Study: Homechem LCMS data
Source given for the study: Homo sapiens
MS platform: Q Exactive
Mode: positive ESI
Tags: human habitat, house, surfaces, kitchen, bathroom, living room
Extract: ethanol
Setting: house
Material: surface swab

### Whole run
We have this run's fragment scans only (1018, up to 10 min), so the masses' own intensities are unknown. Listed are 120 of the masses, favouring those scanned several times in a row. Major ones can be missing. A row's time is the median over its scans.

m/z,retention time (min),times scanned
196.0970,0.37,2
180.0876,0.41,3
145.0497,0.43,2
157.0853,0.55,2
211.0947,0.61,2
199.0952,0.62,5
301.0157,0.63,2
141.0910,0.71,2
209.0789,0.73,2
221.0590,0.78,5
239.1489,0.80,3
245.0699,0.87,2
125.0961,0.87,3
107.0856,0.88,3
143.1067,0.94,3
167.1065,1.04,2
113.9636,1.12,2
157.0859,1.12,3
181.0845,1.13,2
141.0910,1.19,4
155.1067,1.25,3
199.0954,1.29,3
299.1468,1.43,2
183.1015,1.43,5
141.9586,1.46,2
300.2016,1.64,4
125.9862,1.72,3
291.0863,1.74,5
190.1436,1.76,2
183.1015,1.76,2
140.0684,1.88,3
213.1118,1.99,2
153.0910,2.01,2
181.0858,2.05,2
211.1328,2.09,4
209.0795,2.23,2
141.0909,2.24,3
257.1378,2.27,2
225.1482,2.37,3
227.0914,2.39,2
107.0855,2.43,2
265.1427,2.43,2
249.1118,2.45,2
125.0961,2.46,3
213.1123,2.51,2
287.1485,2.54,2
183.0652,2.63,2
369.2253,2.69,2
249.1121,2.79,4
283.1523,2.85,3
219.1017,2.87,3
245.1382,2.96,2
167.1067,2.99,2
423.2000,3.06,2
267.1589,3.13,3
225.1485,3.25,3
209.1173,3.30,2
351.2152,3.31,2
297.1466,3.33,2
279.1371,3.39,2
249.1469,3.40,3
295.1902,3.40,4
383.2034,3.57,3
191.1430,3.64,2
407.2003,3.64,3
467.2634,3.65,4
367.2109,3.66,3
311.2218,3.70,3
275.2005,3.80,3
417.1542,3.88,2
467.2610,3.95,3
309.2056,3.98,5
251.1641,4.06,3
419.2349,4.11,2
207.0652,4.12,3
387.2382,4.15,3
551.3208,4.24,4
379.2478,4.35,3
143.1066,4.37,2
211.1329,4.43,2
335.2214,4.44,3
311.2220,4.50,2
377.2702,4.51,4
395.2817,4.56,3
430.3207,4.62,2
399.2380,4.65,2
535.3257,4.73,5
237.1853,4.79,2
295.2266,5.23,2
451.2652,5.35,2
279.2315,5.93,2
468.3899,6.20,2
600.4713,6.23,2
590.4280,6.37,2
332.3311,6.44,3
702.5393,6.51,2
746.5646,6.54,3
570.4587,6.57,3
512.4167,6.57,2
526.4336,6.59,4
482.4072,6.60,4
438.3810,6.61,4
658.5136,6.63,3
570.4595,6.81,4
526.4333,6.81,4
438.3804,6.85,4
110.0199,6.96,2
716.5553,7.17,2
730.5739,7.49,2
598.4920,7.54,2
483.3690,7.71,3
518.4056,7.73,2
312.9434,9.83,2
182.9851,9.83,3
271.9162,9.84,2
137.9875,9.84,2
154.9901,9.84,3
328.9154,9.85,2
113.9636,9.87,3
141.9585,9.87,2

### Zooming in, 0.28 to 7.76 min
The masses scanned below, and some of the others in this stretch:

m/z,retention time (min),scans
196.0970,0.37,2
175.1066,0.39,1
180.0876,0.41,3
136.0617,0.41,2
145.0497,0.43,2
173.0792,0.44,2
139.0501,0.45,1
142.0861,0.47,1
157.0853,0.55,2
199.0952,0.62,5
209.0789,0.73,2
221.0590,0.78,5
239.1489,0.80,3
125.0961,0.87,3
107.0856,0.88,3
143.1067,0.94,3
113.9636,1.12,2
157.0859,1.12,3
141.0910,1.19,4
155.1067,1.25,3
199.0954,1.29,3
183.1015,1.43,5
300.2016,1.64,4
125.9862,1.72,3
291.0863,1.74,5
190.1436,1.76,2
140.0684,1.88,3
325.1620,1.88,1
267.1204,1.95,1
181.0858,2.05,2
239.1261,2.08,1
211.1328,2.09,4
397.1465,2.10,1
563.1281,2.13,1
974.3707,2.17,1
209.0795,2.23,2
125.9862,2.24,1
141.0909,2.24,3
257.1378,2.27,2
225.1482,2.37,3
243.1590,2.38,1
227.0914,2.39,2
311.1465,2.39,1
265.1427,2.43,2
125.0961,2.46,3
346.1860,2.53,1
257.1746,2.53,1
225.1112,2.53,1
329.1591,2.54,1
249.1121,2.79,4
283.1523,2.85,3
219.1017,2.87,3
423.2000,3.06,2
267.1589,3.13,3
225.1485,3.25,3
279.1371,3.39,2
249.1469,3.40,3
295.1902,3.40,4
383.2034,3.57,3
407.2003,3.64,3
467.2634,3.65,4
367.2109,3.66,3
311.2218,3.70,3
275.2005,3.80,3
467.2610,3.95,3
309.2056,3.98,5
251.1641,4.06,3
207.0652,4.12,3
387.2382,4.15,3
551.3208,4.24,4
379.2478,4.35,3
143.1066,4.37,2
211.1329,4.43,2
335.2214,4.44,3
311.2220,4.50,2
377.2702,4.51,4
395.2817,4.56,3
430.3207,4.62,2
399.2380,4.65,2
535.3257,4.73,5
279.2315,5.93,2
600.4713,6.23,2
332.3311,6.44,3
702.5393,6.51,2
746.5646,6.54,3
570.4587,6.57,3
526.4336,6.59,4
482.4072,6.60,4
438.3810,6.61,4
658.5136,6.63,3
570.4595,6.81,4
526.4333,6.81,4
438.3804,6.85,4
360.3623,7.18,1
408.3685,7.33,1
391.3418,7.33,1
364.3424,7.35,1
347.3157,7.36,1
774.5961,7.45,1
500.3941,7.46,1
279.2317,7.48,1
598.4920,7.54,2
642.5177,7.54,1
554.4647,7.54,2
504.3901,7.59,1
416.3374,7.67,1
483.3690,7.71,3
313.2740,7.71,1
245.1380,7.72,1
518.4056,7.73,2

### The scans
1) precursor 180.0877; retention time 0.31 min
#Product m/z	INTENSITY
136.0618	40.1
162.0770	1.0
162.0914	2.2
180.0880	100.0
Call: Tentative composition C7H10N5O+. (p = 0.61).
Peak formulas, by exact mass: m/z 180.0880 precursor; m/z 136.0618 C5H6N5+ (C2H4O lost)
Possible structures for C7H9N5O [M+H]+ (probability): 2-(6-aminopurin-9-yl)ethanol, Nc1ncnc2c1ncn2CCO (0.29); 2-(6-imino-7H-purin-1-yl)ethanol, N=c1c2[nH]cnc2ncn1CCO (0.11); other (0.60)

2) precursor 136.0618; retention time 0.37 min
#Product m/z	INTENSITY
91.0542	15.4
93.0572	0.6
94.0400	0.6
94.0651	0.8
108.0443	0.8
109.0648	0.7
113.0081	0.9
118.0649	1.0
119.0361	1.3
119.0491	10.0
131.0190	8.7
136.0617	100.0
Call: The ion is C5H6N5+.

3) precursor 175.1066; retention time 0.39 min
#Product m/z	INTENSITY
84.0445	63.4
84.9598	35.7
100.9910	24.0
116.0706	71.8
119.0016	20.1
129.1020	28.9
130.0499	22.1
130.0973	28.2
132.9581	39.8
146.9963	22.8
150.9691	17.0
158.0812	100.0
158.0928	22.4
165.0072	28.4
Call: Losses from the precursor: NH3 to 158.0812, C2H7N to 130.0499, CH2O2 to 129.1020. Low-mass fragments fit 158.0812 C7H12NO3+, 130.0973 C5H12N3O+, 130.0499 C5H8NO3+, 129.1020 C6H13N2O+, 116.0706 C5H10NO2+, 84.0445 C4H6NO+. Possible markers: 84.0445 (glutamate or glutamine fragment). No formula scored well. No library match.

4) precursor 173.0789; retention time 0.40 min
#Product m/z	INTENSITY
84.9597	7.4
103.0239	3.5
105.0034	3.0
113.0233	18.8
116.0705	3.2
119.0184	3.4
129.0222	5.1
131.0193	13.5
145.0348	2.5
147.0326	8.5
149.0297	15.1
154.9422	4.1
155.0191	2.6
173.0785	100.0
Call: Low-mass fragments fit 116.0705 C5H10NO2+, 113.0233 C5H5O3+. No formula scored well. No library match.

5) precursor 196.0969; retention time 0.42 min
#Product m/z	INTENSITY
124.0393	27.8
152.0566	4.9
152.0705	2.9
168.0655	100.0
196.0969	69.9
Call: Likely formula C10H14NO3 ([M]+, ion C10H14NO3+). (p = 0.84).
Peak formulas, by exact mass: m/z 196.0969 precursor; m/z 168.0655 C8H10NO3+ (C2H4 lost); m/z 124.0393 C6H6NO2+ (C4H8O lost)
Possible structures for C10H14NO3 [M]+ (probability): CCOC(=O)c1ccc[n+](CCO)c1 (in silico) (0.17); CCOC(=O)c1cc[n+](CCO)cc1 (in silico) (0.04); other (0.79)

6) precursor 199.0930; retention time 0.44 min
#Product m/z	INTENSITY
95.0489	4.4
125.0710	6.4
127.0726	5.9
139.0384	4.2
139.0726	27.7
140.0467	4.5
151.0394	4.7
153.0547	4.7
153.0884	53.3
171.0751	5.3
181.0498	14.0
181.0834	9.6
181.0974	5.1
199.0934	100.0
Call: Tentative composition C6H11N6O2+. This scan alone may not settle the call. (p = 0.50).
Peak formulas, by exact mass: m/z 199.0934 precursor; m/z 181.0834 C6H9N6O+ (H2O lost); m/z 171.0751 C5H9N5O2+•

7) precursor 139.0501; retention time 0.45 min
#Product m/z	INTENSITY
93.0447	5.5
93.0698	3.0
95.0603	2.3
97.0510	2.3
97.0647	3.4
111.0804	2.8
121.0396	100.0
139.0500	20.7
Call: Tentatively Urocanic acid, O=C(O)C=Cc1cnc[nH]1 (C6H6N2O2, [M+H]+). (p = 0.65).
Peak formulas, by exact mass: m/z 139.0500 precursor; m/z 121.0396 C6H5N2O+ (H2O lost); m/z 93.0447 C5H5N2+ (CH2O2 lost)
Possible structures for C6H6N2O2 [M+H]+ (probability): Urocanic acid, O=C(O)C=Cc1cnc[nH]1 (0.65); other (0.35)

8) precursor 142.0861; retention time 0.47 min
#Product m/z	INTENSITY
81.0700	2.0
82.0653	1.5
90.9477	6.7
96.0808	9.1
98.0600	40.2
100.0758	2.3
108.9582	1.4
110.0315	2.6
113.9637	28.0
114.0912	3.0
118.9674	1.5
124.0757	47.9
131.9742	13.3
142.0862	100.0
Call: Likely formula C7H11NO2 ([M+H]+, ion C7H12NO2+). (p = 0.85).
Peak formulas, by exact mass: m/z 142.0862 precursor; m/z 124.0757 C7H10NO+ (H2O lost); m/z 114.0912 C6H12NO+ (CO lost); m/z 100.0758 C5H10NO+ (C2H2O lost); m/z 98.0600 C5H8NO+ (C2H4O lost); m/z 96.0808 C6H10N+ (CH2O2 lost); m/z 81.0700 C6H9+ (CH3NO2 lost)

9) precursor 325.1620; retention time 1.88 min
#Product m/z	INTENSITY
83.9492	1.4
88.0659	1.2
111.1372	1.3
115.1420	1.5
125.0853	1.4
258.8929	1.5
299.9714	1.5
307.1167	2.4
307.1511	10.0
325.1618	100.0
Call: Tentative composition C15H26NaO6+.

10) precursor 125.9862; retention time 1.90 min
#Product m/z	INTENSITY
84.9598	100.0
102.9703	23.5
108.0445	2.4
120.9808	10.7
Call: Probably not a sample metabolite as such: calcium adduct ion, CaC3H4NO2+. (p = 0.65)

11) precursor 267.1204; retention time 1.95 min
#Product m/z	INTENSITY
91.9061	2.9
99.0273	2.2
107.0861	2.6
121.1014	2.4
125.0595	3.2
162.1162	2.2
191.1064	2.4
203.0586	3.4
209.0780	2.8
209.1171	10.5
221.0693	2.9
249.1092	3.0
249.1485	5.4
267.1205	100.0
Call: Likely formula C12H20O5 ([M+Na]+, ion C12H20NaO5+). This scan alone may not settle the call. (p = 0.75).
Peak formulas, by exact mass: m/z 267.1205 precursor; m/z 249.1092 C12H18NaO4+ (H2O lost); m/z 209.1171 C12H17O3+; m/z 209.0780 C9H14NaO4+ (C3H6O lost); m/z 191.1064 C12H15O2+; m/z 125.0595 C7H9O2+ (C5H11NaO3 lost); m/z 121.1014 C9H13+ (C3H7NaO5 lost); m/z 107.0861 C8H11+ (C4H9NaO5 lost)

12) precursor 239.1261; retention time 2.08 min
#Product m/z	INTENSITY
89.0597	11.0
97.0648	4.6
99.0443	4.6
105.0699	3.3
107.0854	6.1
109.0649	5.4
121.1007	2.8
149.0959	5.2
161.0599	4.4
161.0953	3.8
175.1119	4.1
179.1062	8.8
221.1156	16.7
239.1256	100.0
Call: Likely formula C11H20O4 ([M+Na]+, ion C11H20NaO4+). This scan alone may not settle the call. (p = 0.85).
Peak formulas, by exact mass: m/z 239.1256 precursor; m/z 221.1156 C11H18NaO3+ (H2O lost); m/z 179.1062 C11H15O2+; m/z 161.0953 C11H13O+; m/z 149.0959 C10H13O+; m/z 121.1007 C9H13+; m/z 109.0649 C7H9O+; m/z 107.0854 C8H11+; m/z 105.0699 C8H9+; m/z 99.0443 C5H7O2+ (C6H13NaO2 lost); m/z 97.0648 C6H9O+ (C5H11NaO3 lost); m/z 89.0597 C4H9O2+ (C7H11NaO2 lost)

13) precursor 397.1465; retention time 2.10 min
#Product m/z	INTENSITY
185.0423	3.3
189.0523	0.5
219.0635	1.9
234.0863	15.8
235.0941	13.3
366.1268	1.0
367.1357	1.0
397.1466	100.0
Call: Tentatively Dihydrosyringin, COc1cc(CCCO)cc(OC)c1OC1OC(CO)C(O)C(O)C1O or a related isomer (C17H26O9, [M+Na]+). (p = 0.54). Likely class: Organooxygen compounds.
Peak formulas, by exact mass: m/z 397.1466 precursor; m/z 367.1357 C16H24NaO8+ (CH2O lost); m/z 235.0941 C11H16NaO4+ (C6H10O5 lost); m/z 234.0863 C11H15NaO4+•; m/z 219.0635 C10H12NaO4+ (C7H14O5 lost); m/z 185.0423 C6H10NaO5+

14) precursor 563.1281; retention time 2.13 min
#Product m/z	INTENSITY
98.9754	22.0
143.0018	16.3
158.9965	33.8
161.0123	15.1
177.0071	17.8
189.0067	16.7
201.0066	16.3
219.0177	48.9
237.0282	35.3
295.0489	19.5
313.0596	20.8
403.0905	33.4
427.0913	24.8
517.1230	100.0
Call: Losses from the precursor: CH2O2 to 517.1230. No formula scored well. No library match.

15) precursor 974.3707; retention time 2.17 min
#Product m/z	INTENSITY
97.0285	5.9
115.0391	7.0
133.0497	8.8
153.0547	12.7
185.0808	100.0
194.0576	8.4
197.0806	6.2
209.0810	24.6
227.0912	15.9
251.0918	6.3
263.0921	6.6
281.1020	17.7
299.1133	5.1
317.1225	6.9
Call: Tentative composition C40H64NO26+. (p = 0.67).
Peak formulas, by exact mass: m/z 317.1225 C14H21O8+; m/z 299.1133 C14H19O7+; m/z 281.1020 C14H17O6+; m/z 263.0921 C14H15O5+; m/z 251.0918 C13H15O5+; m/z 227.0912 C11H15O5+; m/z 209.0810 C11H13O4+; m/z 197.0806 C10H13O4+; m/z 185.0808 C9H13O4+; m/z 153.0547 C8H9O3+; m/z 133.0497 C5H9O4+; m/z 115.0391 C5H7O3+; m/z 97.0285 C5H5O2+

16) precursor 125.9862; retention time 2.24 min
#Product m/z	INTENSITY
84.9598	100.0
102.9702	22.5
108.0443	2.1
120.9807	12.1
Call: Probably not a sample metabolite as such: calcium adduct ion, CaC3H4NO2+. (p = 0.65)

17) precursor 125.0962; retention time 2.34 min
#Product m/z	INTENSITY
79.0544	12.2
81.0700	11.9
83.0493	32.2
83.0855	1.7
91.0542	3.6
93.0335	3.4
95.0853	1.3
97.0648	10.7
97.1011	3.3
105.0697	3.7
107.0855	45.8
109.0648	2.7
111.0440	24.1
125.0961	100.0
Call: Likely formula C8H12O ([M+H]+, ion C8H13O+). (p = 0.79). Likely class: Organooxygen compounds.
Peak formulas, by exact mass: m/z 125.0961 precursor; m/z 109.0648 C7H9O+ (CH4 lost); m/z 107.0855 C8H11+ (H2O lost); m/z 97.1011 C7H13+ (CO lost); m/z 97.0648 C6H9O+ (C2H4 lost); m/z 91.0542 C7H7+; m/z 83.0493 C5H7O+ (C3H6 lost); m/z 81.0700 C6H9+ (C2H4O lost); m/z 79.0544 C6H7+ (C2H6O lost)
Possible structures for C8H12O [M+H]+ (probability): 2,4-dimethylcyclohex-2-en-1-one, CC1=CC(C)CCC1=O (0.03); 3,4-dimethylcyclohex-2-en-1-one, CC1=CC(=O)CCC1C (0.03); 1-(5-methylcyclopenten-1-yl)ethanone, CC(=O)C1=CCCC1C (0.03); 2,3-Dimethyl-2-cyclohexen-1-one, CC1=C(C)C(=O)CCC1 (0.03); other (0.88)

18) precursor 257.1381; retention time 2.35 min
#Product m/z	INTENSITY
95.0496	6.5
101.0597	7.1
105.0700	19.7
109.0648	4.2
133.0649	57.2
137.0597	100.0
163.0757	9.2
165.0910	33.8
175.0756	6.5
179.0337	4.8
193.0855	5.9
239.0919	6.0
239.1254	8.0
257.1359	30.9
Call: Tentatively 2-[4-(3-Hydroxypropyl)-2-methoxyphenoxy]-1,3-propanediol, COc1cc(CCCO)ccc1OC(CO)CO (C13H20O5, [M+H]+). (p = 0.64). Likely class: Phenol ethers.
Peak formulas, by exact mass: m/z 257.1359 precursor; m/z 193.0855 C11H13O3+; m/z 175.0756 C11H11O2+; m/z 165.0910 C10H13O2+ (C3H8O3 lost); m/z 163.0757 C10H11O2+; m/z 137.0597 C8H9O2+ (C5H12O3 lost); m/z 133.0649 C9H9O+; m/z 109.0648 C7H9O+ (C6H12O4 lost); m/z 105.0700 C8H9+ (C5H12O5 lost); m/z 101.0597 C5H9O2+ (C8H12O3 lost); m/z 95.0496 C6H7O+ (C7H14O4 lost)
Possible structures for C13H20O5 [M+H]+ (probability): 2-[4-(3-Hydroxypropyl)-2-methoxyphenoxy]-1,3-propanediol, COc1cc(CCCO)ccc1OC(CO)CO (0.64); other (0.36)

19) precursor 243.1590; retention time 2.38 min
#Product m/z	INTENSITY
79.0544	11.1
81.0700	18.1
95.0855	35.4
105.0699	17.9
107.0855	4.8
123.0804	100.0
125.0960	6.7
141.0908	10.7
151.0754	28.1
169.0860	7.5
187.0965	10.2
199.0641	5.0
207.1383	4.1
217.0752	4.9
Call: Likely formula C13H22O4 ([M+H]+, ion C13H23O4+). (p = 0.87).
Peak formulas, by exact mass: m/z 207.1383 C13H19O2+ (2 H2O lost); m/z 187.0965 C9H15O4+ (C4H8 lost); m/z 169.0860 C9H13O3+ (C4H10O lost); m/z 141.0908 C8H13O2+ (C5H10O2 lost); m/z 125.0960 C8H13O+ (C5H10O3 lost); m/z 123.0804 C8H11O+ (C5H12O3 lost); m/z 107.0855 C8H11+ (C5H12O4 lost); m/z 105.0699 C8H9+; m/z 95.0855 C7H11+ (C6H12O4 lost); m/z 81.0700 C6H9+ (C7H14O4 lost); m/z 79.0544 C6H7+ (C7H16O4 lost)

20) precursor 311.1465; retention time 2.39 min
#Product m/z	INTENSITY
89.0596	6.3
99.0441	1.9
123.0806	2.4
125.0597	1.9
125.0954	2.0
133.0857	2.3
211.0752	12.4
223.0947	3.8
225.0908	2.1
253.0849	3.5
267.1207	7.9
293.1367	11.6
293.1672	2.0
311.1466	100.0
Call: Likely formula C14H24O6 ([M+Na]+, ion C14H24NaO6+). (p = 0.89).
Peak formulas, by exact mass: m/z 311.1466 precursor; m/z 293.1367 C14H22NaO5+ (H2O lost); m/z 267.1207 C12H20NaO5+ (C2H4O lost); m/z 223.0947 C10H16NaO4+ (C4H8O2 lost); m/z 133.0857 C6H13O3+ (C8H11NaO3 lost); m/z 125.0954 C8H13O+ (C6H11NaO5 lost); m/z 125.0597 C7H9O2+ (C7H15NaO4 lost); m/z 123.0806 C8H11O+ (C6H13NaO5 lost); m/z 99.0441 C5H7O2+; m/z 89.0596 C4H9O2+

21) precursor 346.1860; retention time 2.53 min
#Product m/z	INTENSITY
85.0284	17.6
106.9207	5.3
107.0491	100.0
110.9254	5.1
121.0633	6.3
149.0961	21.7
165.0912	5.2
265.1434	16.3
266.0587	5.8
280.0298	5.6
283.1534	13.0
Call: Tentatively Rhododendrin, CC(CCc1ccc(O)cc1)OC1OC(CO)C(O)C(O)C1O or a related isomer (C16H24O7, [M+NH4]+). (p = 0.55).
Peak formulas, by exact mass: m/z 283.1534 C15H23O5+ (CH5NO2 lost); m/z 265.1434 C15H21O4+; m/z 165.0912 C10H13O2+ (C6H15NO5 lost); m/z 149.0961 C10H13O+ (C6H15NO6 lost); m/z 107.0491 C7H7O+; m/z 85.0284 C4H5O2+

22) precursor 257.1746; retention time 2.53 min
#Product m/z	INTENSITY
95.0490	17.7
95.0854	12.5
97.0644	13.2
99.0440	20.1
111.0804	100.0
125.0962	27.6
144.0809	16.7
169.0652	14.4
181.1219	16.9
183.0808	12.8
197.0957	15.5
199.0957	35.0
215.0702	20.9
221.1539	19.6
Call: The ion is C14H25O4+. This scan alone may not settle the call. (p = 0.92).
Peak formulas, by exact mass: m/z 221.1539 C14H21O2+ (2 H2O lost); m/z 199.0957 C10H15O4+ (C4H10 lost); m/z 181.1219 C11H17O2+ (C3H8O2 lost); m/z 125.0962 C8H13O+ (C6H12O3 lost); m/z 111.0804 C7H11O+ (C7H14O3 lost); m/z 99.0440 C5H7O2+ (C9H18O2 lost); m/z 97.0644 C6H9O+ (C8H16O3 lost); m/z 95.0854 C7H11+ (C7H14O4 lost); m/z 95.0490 C6H7O+ (C8H18O3 lost)

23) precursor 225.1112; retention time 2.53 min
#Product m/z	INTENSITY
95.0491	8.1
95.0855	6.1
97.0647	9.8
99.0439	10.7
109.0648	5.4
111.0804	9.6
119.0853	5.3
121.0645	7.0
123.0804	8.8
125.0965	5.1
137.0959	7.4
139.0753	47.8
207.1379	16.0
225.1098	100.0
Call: Low-mass fragments fit 137.0959 C9H13O+, 125.0965 C8H13O+, 123.0804 C8H11O+, 121.0645 C8H9O+, 119.0853 C9H11+, 111.0804 C7H11O+, 109.0648 C7H9O+, 99.0439 C5H7O2+, 97.0647 C6H9O+, 95.0855 C7H11+, 95.0491 C6H7O+. No formula scored well. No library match.

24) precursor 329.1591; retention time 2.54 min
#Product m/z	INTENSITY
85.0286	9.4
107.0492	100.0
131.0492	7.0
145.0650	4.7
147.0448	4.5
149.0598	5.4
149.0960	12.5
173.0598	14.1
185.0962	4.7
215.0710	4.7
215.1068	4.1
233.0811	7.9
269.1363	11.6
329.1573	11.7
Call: Elutes with scan 21, and the two masses fit one molecule, C16H24O7, as [M+NH4]+ there and [M+H]+ here. Tentatively Rhododendrin, CC(CCc1ccc(O)cc1)OC1OC(CO)C(O)C(O)C1O or a related isomer (C16H24O7, [M+H]+). (p = 0.51).
Peak formulas, by exact mass: m/z 329.1573 precursor; m/z 233.0811 C13H13O4+; m/z 215.1068 C14H15O2+; m/z 215.0710 C13H11O3+; m/z 185.0962 C13H13O+; m/z 173.0598 C11H9O2+; m/z 149.0960 C10H13O+ (C6H12O6 lost); m/z 149.0598 C9H9O2+ (C7H16O5 lost); m/z 147.0448 C9H7O2+; m/z 145.0650 C10H9O+; m/z 131.0492 C9H7O+; m/z 107.0492 C7H7O+; m/z 85.0286 C4H5O2+
Possible structures for C16H24O7 [M+H]+ (probability): Rhododendrin, CC(CCc1ccc(O)cc1)OC1OC(CO)C(O)C(O)C1O (0.38); CC(O)CCc1ccc(OC2OC(CO)C(O)C(O)C2O)cc1 (0.06); other (0.56)

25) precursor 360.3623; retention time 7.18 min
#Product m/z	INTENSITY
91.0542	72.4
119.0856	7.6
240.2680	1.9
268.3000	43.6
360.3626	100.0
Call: The ion is C25H46N+. (p = 1.00). Likely class: Benzene and substituted derivatives.
Peak formulas, by exact mass: m/z 360.3626 precursor; m/z 268.3000 C18H38N+ (C7H8 lost); m/z 119.0856 C9H11+; m/z 91.0542 C7H7+

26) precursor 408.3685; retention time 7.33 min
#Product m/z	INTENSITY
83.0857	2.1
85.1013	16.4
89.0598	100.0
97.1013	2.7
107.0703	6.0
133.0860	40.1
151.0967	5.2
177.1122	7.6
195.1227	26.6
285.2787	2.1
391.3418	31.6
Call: Tentatively 2-[2-[2-(2-tetradecoxyethoxy)ethoxy]ethoxy]ethanol, CCCCCCCCCCCCCCOCCOCCOCCOCCO or a related isomer (C22H46O5, [M+NH4]+). (p = 0.69). Likely class: Organooxygen compounds.
Peak formulas, by exact mass: m/z 391.3418 C22H47O5+ (NH3 lost); m/z 195.1227 C8H19O5+; m/z 151.0967 C6H15O4+; m/z 107.0703 C4H11O3+; m/z 85.1013 C6H13+

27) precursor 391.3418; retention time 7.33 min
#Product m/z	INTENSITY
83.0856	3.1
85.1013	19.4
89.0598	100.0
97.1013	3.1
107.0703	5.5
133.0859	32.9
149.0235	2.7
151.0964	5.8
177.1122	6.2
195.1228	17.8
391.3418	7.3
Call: Appears at about the same time as scan 26, and together they fit one molecule, C22H46O5, as [M+NH4]+ there and [M+H]+ here. So this ion is probably C22H47O5+.
Peak formulas, by exact mass: m/z 391.3418 precursor; m/z 195.1228 C8H19O5+ (C14H28 lost); m/z 151.0964 C6H15O4+; m/z 107.0703 C4H11O3+; m/z 85.1013 C6H13+

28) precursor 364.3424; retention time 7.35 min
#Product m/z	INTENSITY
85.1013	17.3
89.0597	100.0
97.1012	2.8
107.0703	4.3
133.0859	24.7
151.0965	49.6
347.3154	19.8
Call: Tentatively 2-[2-(2-tetradecoxyethoxy)ethoxy]ethanol, CCCCCCCCCCCCCCOCCOCCOCCO or a related isomer (C20H42O4, [M+NH4]+). (p = 0.61). Likely class: Organooxygen compounds.
Peak formulas, by exact mass: m/z 347.3154 C20H43O4+ (NH3 lost); m/z 151.0965 C6H15O4+; m/z 107.0703 C4H11O3+; m/z 85.1013 C6H13+

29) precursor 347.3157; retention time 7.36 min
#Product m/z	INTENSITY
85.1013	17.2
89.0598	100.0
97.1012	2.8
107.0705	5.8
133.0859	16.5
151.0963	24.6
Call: Comes out with scan 28, and together they fit one molecule, C20H42O4, as [M+NH4]+ there and [M+H]+ here. That would make the ion C20H43O4+.
Peak formulas, by exact mass: m/z 151.0963 C6H15O4+ (C14H28 lost); m/z 107.0705 C4H11O3+; m/z 85.1013 C6H13+

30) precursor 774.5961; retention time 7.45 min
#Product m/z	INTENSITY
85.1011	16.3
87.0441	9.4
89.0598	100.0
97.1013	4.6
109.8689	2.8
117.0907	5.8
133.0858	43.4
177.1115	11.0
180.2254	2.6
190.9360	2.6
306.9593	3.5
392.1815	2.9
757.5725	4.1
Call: Likely formula C39H80O13 ([M+NH4]+, ion C39H84NO13+). (p = 0.97). Likely class: Organooxygen compounds.
Peak formulas, by exact mass: m/z 177.1115 C8H17O4+; m/z 133.0858 C6H13O3+; m/z 117.0907 C6H13O2+; m/z 97.1013 C7H13+; m/z 89.0598 C4H9O2+; m/z 87.0441 C4H7O2+; m/z 85.1011 C6H13+
Possible structures for C39H80O13 [M+NH4]+ (probability): CCCCCCCCCCCCCCCOCCOCCOCCOCCOCCOCCOCCOCCOCCOCCOCCOCCO (0.49); other (0.51)

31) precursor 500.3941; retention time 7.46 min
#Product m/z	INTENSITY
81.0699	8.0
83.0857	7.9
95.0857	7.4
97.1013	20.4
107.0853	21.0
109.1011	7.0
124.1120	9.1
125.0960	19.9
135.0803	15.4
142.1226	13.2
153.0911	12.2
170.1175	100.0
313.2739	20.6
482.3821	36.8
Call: Likely formula C28H53NO6 ([M+H]+, ion C28H54NO6+). (p = 0.98). Likely class: Glycerolipids.
Peak formulas, by exact mass: m/z 313.2739 C19H37O3+ (C9H17NO3 lost); m/z 170.1175 C9H16NO2+; m/z 153.0911 C9H13O2+; m/z 142.1226 C8H16NO+; m/z 135.0803 C9H11O+; m/z 125.0960 C8H13O+; m/z 124.1120 C8H14N+; m/z 109.1011 C8H13+; m/z 107.0853 C8H11+; m/z 97.1013 C7H13+; m/z 95.0857 C7H11+; m/z 83.0857 C6H11+; m/z 81.0699 C6H9+

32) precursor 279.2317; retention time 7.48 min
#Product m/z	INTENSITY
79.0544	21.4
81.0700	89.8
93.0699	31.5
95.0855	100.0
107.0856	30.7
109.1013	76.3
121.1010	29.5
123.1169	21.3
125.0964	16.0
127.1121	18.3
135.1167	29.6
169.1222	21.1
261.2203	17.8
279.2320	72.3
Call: The ion is C18H31O2+. (p = 1.00). Likely class: Fatty Acyls.
Peak formulas, by exact mass: m/z 279.2320 precursor; m/z 261.2203 C18H29O+ (H2O lost); m/z 169.1222 C10H17O2+ (C8H14 lost); m/z 135.1167 C10H15+ (C8H16O2 lost); m/z 127.1121 C8H15O+ (C10H16O lost); m/z 125.0964 C8H13O+ (C10H18O lost); m/z 123.1169 C9H15+ (C9H16O2 lost); m/z 121.1010 C9H13+ (C9H18O2 lost); m/z 109.1013 C8H13+ (C10H18O2 lost); m/z 107.0856 C8H11+ (C10H20O2 lost); m/z 95.0855 C7H11+ (C11H20O2 lost); m/z 93.0699 C7H9+ (C11H22O2 lost); m/z 81.0700 C6H9+ (C12H22O2 lost); m/z 79.0544 C6H7+

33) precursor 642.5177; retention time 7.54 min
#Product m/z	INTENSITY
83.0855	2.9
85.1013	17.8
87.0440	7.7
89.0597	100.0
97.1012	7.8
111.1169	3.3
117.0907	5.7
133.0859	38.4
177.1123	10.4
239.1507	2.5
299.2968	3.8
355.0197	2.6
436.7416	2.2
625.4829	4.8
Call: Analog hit: Polidocanol | CCCCCCCCCCCCOCCOCCOCCOCCOCCOCCOCCOCCOCCO | [M+NH4]+ | delta +42.0470 | +C3H6. (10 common, 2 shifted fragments) Likely C33H68O10, observed as [M+NH4]+. Treat the relationship as a lead only.
Peak formulas, by exact mass: m/z 177.1123 C8H17O4+; m/z 133.0859 C6H13O3+; m/z 117.0907 C6H13O2+; m/z 111.1169 C8H15+; m/z 97.1012 C7H13+; m/z 89.0597 C4H9O2+; m/z 87.0440 C4H7O2+; m/z 85.1013 C6H13+; m/z 83.0855 C6H11+

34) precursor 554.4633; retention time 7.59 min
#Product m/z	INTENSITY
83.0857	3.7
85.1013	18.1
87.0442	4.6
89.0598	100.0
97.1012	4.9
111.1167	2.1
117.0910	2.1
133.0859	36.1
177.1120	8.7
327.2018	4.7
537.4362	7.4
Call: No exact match. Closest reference: Polidocanol, CCCCCCCCCCCCOCCOCCOCCOCCOCCOCCOCCOCCOCCO ([M+NH4]+ 600.4681), shifted by -46.0055 (-CH2O2). (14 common, 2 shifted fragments) Formula C29H60O8, [M+NH4]+. The formula is firmer than the structure.
Peak formulas, by exact mass: m/z 537.4362 C29H61O8+ (NH3 lost); m/z 327.2018 C14H31O8+; m/z 117.0910 C6H13O2+; m/z 111.1167 C8H15+; m/z 97.1012 C7H13+; m/z 87.0442 C4H7O2+; m/z 85.1013 C6H13+; m/z 83.0857 C6H11+

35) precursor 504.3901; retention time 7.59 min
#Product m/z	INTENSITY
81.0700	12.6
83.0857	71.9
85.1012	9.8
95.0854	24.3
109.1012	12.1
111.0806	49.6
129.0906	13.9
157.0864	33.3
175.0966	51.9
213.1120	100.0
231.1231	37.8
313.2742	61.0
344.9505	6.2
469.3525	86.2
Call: Likely formula C27H50O7 ([M+NH4]+, ion C27H54NO7+). (p = 0.98). Likely class: Glycerolipids.
Peak formulas, by exact mass: m/z 469.3525 C27H49O6+ (H2O + NH3 lost); m/z 313.2742 C19H37O3+ (C8H17NO4 lost); m/z 231.1231 C11H19O5+; m/z 213.1120 C11H17O4+; m/z 175.0966 C8H15O4+; m/z 157.0864 C8H13O3+; m/z 129.0906 C7H13O2+; m/z 111.0806 C7H11O+; m/z 109.1012 C8H13+; m/z 95.0854 C7H11+; m/z 85.1012 C6H13+; m/z 83.0857 C6H11+; m/z 81.0700 C6H9+

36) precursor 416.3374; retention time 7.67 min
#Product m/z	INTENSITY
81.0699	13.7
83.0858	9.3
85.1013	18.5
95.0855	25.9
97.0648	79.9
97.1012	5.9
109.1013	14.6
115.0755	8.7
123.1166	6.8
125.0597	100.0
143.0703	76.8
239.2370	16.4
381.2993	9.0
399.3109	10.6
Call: The ion is C23H46NO5+. (p = 1.00). Likely class: Fatty Acyls.
Peak formulas, by exact mass: m/z 399.3109 C23H43O5+ (NH3 lost); m/z 381.2993 C23H41O4+ (H2O + NH3 lost); m/z 239.2370 C16H31O+ (C7H15NO4 lost); m/z 143.0703 C7H11O3+; m/z 125.0597 C7H9O2+; m/z 123.1166 C9H15+; m/z 115.0755 C6H11O2+; m/z 109.1013 C8H13+; m/z 97.1012 C7H13+; m/z 97.0648 C6H9O+; m/z 95.0855 C7H11+; m/z 85.1013 C6H13+; m/z 83.0858 C6H11+; m/z 81.0699 C6H9+

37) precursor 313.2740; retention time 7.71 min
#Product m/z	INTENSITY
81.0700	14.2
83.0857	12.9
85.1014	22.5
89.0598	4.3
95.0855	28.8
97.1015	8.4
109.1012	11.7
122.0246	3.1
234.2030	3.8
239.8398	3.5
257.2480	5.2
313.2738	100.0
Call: The ion is C19H37O3+. (p = 1.00). Likely class: Glycerolipids.
Peak formulas, by exact mass: m/z 313.2738 precursor; m/z 257.2480 C16H33O2+ (C3H4O lost); m/z 109.1012 C8H13+; m/z 97.1015 C7H13+; m/z 95.0855 C7H11+; m/z 85.1014 C6H13+; m/z 83.0857 C6H11+; m/z 81.0700 C6H9+

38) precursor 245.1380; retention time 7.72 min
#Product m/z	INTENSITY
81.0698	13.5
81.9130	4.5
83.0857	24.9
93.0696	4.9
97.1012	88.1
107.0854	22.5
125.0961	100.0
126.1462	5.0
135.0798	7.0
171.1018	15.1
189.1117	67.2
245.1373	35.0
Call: The ion is C12H21O5+. (p = 0.99).
Peak formulas, by exact mass: m/z 245.1373 precursor; m/z 189.1117 C9H17O4+ (C3H4O lost); m/z 171.1018 C9H15O3+ (C3H6O2 lost); m/z 135.0798 C9H11O+; m/z 125.0961 C8H13O+ (C4H8O4 lost); m/z 107.0854 C8H11+ (C4H10O5 lost); m/z 97.1012 C7H13+ (C5H8O5 lost); m/z 93.0696 C7H9+ (C5H12O5 lost); m/z 83.0857 C6H11+ (C6H10O5 lost); m/z 81.0698 C6H9+ (C6H12O5 lost)

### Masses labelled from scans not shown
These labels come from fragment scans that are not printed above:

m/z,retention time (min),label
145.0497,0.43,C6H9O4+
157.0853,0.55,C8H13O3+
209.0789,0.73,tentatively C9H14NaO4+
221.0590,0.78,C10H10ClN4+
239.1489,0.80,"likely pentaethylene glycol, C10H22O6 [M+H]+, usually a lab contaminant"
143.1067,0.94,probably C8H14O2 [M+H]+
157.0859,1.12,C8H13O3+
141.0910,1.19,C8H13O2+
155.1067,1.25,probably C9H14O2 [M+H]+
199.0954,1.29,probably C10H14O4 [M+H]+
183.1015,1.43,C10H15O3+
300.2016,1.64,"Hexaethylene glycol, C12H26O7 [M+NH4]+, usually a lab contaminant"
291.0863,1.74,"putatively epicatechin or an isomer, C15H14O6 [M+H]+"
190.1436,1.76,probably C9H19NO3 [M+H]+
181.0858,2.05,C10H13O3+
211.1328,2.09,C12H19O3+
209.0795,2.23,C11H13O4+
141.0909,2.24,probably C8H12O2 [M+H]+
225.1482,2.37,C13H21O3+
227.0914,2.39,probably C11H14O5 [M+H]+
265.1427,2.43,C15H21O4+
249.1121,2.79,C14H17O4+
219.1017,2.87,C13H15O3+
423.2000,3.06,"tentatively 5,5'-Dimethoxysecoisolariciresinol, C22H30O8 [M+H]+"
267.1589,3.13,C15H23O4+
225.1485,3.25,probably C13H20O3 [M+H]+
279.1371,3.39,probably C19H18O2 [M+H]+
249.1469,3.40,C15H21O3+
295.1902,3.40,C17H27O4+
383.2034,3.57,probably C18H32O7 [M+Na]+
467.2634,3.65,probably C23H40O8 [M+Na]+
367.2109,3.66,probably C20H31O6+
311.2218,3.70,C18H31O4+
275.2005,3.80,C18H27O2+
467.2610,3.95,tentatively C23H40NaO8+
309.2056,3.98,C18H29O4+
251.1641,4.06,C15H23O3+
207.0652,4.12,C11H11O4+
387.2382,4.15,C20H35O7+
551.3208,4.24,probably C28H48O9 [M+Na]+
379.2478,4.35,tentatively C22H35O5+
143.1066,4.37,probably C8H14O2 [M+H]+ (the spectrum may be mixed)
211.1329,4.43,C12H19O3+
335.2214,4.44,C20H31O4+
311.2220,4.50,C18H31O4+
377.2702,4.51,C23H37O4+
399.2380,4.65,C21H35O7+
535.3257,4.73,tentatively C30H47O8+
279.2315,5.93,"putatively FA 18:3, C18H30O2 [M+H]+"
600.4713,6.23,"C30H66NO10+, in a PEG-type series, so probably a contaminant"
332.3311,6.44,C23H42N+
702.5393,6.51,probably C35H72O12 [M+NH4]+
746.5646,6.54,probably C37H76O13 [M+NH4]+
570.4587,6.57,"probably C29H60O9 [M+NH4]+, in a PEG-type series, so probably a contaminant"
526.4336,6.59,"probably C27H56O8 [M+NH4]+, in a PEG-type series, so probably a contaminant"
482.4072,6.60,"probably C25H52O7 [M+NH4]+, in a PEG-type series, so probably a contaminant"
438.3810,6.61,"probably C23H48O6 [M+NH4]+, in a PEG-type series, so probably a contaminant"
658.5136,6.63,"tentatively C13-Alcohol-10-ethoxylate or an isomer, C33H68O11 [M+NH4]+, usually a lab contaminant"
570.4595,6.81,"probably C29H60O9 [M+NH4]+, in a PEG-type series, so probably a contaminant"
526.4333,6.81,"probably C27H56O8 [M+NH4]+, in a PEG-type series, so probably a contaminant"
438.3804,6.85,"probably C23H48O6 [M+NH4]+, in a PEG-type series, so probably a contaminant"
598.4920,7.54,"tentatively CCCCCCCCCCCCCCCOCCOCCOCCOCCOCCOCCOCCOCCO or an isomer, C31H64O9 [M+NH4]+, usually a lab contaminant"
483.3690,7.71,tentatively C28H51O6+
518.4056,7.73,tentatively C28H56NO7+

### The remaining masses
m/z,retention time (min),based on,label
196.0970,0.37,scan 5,probably C10H14NO3 [M]+
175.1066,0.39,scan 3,no label
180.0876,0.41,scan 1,tentatively C7H10N5O+
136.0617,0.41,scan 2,probably C5H6N5+
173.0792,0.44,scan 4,no label
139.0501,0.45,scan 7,"tentatively Urocanic acid, C6H6N2O2 [M+H]+"
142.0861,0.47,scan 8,probably C7H11NO2 [M+H]+
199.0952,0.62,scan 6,tentatively C6H11N6O2+
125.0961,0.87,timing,probably [M+H-H2O]+ of the molecule that gives 143.1067 (C8H14O2)
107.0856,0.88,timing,probably [M+H-2H2O]+ of the molecule that gives 143.1067 (C8H14O2)
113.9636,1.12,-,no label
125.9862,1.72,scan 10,probably a calcium adduct ion
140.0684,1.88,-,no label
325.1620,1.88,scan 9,tentatively C15H26NaO6+
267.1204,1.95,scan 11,probably C12H20O5 [M+Na]+
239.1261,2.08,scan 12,probably C11H20O4 [M+Na]+
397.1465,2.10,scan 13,"tentatively Dihydrosyringin or an isomer, C17H26O9 [M+Na]+"
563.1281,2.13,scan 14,no label
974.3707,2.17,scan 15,tentatively C40H64NO26+
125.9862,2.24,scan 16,probably a calcium adduct ion
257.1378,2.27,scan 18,"tentatively 2-[4-(3-Hydroxypropyl)-2-methoxyphenoxy]-1,3-propanediol, C13H20O5 [M+H]+"
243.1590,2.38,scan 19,probably C13H22O4 [M+H]+
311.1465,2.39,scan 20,probably C14H24O6 [M+Na]+
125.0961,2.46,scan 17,probably C8H12O [M+H]+
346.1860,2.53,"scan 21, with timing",probably [M+NH4]+ of the molecule that gives 329.1591 (tentatively Rhododendrin or an isomer)
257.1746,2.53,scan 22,probably C14H25O4+
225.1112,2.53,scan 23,no label
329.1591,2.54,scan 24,"tentatively Rhododendrin or an isomer, C16H24O7 [M+H]+"
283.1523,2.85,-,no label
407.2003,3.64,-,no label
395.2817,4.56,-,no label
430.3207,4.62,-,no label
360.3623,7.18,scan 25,C25H46N+
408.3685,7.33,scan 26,"tentatively 2-[2-[2-(2-tetradecoxyethoxy)ethoxy]ethoxy]ethanol or an isomer, C22H46O5 [M+NH4]+, usually a lab contaminant"
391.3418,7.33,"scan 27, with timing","probably [M+H]+ of the molecule that gives 408.3685 (C22H46O5), usually a lab contaminant"
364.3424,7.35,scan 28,"tentatively 2-[2-(2-tetradecoxyethoxy)ethoxy]ethanol or an isomer, C20H42O4 [M+NH4]+, usually a lab contaminant"
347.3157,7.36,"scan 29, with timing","probably [M+H]+ of the molecule that gives 364.3424 (tentatively 2-[2-(2-tetradecoxyethoxy)ethoxy]ethanol or an isomer), usually a lab contaminant"
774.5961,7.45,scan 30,probably C39H80O13 [M+NH4]+
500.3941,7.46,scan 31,probably C28H53NO6 [M+H]+
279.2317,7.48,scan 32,C18H31O2+
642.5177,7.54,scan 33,probably C33H68O10 [M+NH4]+
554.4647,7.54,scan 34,probably C29H60O8 [M+NH4]+
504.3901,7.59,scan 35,probably C27H50O7 [M+NH4]+
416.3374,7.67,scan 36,C23H46NO5+
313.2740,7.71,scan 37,C19H37O3+
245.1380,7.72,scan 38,C12H21O5+

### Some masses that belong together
- At 0.94 min, 3 masses probably come from one molecule, C8H14O2: 143.1067 [M+H]+, 125.0961 [M+H-H2O]+ and 107.0856 [M+H-2H2O]+.
- At 2.54 min, 2 masses probably come from one molecule, tentatively Rhododendrin or an isomer (C16H24O7): 329.1591 [M+H]+ and 346.1860 [M+NH4]+.
- At 7.33 min, 2 masses probably come from one molecule, tentatively 2-[2-[2-(2-tetradecoxyethoxy)ethoxy]ethoxy]ethanol or an isomer (C22H46O5), usually a lab contaminant: 408.3685 [M+NH4]+ and 391.3418 [M+H]+.
- At 7.35 min, 2 masses probably come from one molecule, tentatively 2-[2-(2-tetradecoxyethoxy)ethoxy]ethanol or an isomer (C20H42O4), usually a lab contaminant: 364.3424 [M+NH4]+ and 347.3157 [M+H]+.